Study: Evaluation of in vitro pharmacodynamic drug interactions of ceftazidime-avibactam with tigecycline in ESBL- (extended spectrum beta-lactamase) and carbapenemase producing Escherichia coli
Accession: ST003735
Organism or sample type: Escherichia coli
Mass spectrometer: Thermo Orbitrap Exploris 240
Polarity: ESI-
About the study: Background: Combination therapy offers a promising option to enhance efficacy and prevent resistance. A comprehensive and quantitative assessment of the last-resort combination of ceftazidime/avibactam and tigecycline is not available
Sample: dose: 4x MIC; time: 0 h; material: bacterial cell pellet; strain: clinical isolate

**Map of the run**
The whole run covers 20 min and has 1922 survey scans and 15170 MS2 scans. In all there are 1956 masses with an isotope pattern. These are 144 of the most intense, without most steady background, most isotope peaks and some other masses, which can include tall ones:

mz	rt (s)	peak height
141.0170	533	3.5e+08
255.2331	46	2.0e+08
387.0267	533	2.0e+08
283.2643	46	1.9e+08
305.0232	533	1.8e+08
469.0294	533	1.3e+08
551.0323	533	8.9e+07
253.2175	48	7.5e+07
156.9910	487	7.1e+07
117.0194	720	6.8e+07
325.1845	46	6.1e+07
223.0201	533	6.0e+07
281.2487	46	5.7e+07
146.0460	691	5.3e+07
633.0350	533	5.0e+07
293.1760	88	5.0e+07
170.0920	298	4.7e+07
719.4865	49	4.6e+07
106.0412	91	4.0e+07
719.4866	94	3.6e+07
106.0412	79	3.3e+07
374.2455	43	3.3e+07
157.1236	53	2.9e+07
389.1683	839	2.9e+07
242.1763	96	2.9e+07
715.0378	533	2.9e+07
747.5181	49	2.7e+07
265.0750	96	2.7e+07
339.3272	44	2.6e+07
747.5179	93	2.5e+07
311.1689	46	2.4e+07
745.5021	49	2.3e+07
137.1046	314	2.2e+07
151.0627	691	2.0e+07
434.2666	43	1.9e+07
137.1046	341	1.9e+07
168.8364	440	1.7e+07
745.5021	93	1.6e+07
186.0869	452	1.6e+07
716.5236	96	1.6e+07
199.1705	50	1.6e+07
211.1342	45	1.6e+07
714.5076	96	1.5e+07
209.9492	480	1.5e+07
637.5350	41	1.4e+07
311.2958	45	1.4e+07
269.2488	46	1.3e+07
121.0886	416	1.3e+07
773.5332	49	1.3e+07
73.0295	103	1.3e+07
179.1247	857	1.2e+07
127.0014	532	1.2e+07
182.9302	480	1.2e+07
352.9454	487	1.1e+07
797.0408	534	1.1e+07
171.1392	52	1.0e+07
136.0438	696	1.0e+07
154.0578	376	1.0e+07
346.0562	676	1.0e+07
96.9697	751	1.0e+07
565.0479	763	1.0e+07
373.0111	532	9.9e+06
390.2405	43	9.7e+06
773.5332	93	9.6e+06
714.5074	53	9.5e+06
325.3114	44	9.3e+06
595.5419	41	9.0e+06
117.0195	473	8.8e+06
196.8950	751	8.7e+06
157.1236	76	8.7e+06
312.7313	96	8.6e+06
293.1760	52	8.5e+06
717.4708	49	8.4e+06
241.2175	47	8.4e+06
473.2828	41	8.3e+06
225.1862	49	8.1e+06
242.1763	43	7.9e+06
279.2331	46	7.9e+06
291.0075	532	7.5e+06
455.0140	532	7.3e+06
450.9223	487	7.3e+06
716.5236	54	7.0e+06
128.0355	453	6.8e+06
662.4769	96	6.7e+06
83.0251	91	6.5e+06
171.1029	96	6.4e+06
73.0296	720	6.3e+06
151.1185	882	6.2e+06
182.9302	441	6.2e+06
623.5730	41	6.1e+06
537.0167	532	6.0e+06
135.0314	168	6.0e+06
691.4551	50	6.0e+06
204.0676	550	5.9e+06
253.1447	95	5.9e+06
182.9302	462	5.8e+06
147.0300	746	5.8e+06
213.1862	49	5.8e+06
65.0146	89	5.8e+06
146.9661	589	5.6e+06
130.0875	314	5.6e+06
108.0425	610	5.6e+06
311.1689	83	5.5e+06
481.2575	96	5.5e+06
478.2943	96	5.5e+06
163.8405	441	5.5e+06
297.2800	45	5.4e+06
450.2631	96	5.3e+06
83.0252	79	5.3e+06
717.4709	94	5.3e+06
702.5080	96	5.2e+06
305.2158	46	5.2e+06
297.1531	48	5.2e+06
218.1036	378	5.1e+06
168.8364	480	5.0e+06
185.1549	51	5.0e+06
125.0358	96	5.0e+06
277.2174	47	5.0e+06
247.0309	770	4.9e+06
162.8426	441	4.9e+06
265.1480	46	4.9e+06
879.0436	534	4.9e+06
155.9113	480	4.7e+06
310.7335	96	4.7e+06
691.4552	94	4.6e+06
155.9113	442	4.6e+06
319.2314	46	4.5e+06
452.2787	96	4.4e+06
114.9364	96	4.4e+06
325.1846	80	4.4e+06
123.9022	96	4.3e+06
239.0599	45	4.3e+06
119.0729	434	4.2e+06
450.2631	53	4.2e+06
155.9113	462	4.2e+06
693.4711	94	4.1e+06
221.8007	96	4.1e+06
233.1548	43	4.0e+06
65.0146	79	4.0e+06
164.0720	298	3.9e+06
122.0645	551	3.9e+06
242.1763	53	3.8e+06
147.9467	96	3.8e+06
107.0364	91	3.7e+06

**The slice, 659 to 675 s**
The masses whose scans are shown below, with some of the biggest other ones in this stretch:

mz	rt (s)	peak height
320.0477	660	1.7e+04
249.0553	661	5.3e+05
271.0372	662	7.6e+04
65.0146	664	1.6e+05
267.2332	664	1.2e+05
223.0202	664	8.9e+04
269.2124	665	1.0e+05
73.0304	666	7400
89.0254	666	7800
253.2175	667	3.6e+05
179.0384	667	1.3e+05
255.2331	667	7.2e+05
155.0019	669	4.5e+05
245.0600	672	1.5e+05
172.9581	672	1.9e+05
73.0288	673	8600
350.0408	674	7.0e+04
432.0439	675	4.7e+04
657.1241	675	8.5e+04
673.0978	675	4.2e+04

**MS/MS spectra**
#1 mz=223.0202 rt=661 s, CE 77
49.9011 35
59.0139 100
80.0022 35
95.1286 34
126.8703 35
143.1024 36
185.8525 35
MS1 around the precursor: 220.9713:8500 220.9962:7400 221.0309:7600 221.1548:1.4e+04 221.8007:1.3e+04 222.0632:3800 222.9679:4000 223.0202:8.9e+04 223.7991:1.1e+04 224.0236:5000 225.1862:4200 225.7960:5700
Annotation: Reads as salt cluster ion (C6H9O6Na2-). A better scan would help confirm this. Confidence 0.95.

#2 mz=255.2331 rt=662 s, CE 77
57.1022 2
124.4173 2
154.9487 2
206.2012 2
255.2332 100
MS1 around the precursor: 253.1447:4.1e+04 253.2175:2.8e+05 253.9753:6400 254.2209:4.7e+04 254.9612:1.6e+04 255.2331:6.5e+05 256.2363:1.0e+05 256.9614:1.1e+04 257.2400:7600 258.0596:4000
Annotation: Composition C16H31O2-; not identified further. A better scan would help confirm this.

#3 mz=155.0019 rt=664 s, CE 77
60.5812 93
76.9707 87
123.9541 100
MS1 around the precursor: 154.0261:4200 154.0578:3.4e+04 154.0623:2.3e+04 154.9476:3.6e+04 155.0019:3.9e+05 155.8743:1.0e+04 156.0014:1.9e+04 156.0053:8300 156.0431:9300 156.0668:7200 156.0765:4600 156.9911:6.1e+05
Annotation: Ion formula probably C3H7O5S-. A better scan would help confirm this.

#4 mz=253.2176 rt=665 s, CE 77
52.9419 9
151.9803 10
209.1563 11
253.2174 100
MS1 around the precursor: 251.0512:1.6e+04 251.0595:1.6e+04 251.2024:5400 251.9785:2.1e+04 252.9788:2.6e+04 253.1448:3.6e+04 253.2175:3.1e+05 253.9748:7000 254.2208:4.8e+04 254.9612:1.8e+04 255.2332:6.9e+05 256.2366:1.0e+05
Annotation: Ion C16H29O2-, likely [M-H]- of C16H30O2; structure open.

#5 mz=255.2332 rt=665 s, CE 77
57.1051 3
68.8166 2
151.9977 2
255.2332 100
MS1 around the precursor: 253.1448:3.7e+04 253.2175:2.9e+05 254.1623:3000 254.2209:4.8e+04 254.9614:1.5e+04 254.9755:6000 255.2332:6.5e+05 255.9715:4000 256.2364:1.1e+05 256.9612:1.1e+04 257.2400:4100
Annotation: Ion formula probably C16H31O2-. A better scan would help confirm this.

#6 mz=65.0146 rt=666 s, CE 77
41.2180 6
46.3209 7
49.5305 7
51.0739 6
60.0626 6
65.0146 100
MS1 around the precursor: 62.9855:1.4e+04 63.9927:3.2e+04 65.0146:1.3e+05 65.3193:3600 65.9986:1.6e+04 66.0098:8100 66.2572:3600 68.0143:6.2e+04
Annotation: Composition C3HN2-; not identified further. A better scan would help confirm this.

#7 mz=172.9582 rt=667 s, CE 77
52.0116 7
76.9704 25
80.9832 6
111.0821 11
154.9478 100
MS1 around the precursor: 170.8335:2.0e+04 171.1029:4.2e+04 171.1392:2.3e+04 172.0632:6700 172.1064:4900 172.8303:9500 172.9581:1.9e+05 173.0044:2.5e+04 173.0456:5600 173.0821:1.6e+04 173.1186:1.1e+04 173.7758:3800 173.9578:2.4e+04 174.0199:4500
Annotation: Reads as inorganic or metal-containing ion. Confidence 0.80.

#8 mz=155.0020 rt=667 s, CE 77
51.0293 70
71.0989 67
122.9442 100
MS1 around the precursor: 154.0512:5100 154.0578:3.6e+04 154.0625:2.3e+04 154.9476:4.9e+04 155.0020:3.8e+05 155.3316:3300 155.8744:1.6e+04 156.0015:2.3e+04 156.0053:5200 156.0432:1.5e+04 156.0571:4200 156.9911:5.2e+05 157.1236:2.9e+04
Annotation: Ion formula probably C3H7O5S-. A better scan would help confirm this. Some main peaks are unassigned, so the spectrum may be mixed.

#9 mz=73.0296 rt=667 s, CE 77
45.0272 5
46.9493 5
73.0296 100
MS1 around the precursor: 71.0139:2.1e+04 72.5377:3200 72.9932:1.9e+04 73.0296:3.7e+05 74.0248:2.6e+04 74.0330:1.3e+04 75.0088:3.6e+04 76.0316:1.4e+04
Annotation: Composition C3H5O2-; not identified further. A better scan would help confirm this.

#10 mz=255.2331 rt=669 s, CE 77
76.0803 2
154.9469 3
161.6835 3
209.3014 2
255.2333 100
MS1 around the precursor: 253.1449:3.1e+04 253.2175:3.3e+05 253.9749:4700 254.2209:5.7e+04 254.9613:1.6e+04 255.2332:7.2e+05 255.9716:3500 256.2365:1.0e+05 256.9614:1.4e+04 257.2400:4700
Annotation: Composition C16H31O2-; not identified further. A better scan would help confirm this.

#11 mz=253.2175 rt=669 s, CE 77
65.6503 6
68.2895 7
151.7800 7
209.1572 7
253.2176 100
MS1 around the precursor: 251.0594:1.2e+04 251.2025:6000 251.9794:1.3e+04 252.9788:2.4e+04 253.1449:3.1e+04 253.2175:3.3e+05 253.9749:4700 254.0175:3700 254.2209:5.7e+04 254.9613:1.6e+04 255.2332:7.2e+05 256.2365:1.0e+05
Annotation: Composition C16H29O2-; not identified further. A better scan would help confirm this.

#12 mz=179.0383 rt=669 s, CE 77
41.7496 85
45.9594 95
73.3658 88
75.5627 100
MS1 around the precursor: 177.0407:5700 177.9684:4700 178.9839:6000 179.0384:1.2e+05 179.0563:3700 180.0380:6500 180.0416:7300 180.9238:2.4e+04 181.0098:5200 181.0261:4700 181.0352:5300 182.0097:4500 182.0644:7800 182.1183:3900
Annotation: Ion formula probably C6H11O4S-. This ion alone may not settle the call. Some main peaks are unassigned, so the spectrum may be mixed.

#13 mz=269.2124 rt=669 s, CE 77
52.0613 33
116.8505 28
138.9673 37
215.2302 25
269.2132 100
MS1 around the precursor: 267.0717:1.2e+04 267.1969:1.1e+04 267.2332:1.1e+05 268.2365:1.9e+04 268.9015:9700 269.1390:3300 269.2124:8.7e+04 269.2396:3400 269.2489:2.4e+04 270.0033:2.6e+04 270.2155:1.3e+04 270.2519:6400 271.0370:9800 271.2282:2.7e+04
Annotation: Ion formula probably C16H29O3-. A better scan would help confirm this. Some main peaks are unassigned, so the spectrum may be mixed.

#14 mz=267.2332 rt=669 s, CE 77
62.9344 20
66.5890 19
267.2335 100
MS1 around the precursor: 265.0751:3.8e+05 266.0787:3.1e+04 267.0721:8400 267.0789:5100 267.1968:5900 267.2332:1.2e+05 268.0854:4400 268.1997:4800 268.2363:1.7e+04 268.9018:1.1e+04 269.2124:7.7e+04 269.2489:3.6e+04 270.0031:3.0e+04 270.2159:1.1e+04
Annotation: Ion formula probably C17H31O2-. A better scan would help confirm this.

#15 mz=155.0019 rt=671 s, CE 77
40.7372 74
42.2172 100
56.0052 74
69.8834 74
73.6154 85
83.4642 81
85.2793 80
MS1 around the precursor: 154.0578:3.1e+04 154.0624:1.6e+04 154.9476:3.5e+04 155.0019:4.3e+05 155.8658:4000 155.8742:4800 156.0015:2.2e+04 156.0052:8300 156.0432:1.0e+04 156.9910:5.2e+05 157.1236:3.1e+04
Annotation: Ion formula probably C3H7O5S-. A better scan would help confirm this. Some main peaks are unassigned, so the spectrum may be mixed.

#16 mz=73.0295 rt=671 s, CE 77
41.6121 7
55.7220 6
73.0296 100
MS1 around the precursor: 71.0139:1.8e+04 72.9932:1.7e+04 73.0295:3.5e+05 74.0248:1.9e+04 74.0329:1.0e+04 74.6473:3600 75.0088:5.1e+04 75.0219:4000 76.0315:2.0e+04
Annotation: Ion formula probably C3H5O2-. A better scan would help confirm this.

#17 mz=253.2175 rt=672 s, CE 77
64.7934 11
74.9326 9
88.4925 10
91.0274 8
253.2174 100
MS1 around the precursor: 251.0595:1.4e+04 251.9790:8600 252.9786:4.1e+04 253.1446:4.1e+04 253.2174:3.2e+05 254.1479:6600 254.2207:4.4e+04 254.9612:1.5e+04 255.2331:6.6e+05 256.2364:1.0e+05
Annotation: Ion formula probably C16H29O2-. A better scan would help confirm this.

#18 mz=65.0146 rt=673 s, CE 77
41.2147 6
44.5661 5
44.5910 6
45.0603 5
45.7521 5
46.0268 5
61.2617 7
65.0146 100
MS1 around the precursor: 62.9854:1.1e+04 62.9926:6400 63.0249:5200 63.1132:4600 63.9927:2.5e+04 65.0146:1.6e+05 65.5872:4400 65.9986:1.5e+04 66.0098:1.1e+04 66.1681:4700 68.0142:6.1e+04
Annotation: Composition C3HN2-; not identified further. This ion alone may not settle the call.

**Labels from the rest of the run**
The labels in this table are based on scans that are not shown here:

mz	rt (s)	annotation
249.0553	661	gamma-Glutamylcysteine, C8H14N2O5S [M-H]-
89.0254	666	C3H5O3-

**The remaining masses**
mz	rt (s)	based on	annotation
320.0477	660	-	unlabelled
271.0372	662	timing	probably [M+Na-2H]- of the molecule that gives 249.0553 (gamma-Glutamylcysteine)
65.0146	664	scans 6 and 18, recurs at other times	probably C3HN2- (perhaps background, or a peak's tail)
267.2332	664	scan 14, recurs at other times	tentatively C17H31O2- (perhaps background, or a peak's tail)
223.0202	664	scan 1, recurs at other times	probably a salt cluster ion (perhaps background, or a peak's tail)
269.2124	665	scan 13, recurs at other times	tentatively C16H29O3- (the spectrum may be mixed) (perhaps background, or a peak's tail)
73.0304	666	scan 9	probably C3H5O2-
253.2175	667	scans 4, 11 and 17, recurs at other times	probably C16H30O2 [M-H]- (perhaps background, or a peak's tail)
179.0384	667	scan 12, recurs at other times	tentatively C6H11O4S- (the spectrum may be mixed) (perhaps background, or a peak's tail)
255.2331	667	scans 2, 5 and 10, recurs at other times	probably C16H31O2- (perhaps background, or a peak's tail)
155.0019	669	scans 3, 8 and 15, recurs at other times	tentatively C3H7O5S- (perhaps background, or a peak's tail)
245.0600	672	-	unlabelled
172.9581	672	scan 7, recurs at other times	probably an inorganic or metal-containing ion (perhaps background, or a peak's tail)
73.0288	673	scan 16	tentatively C3H5O2-
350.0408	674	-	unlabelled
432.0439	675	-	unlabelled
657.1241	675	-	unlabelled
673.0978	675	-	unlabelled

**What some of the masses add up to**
- At 661 s, 2 masses probably come from one molecule, gamma-Glutamylcysteine (C8H14N2O5S): 249.0553 [M-H]- and 271.0372 [M+Na-2H]-.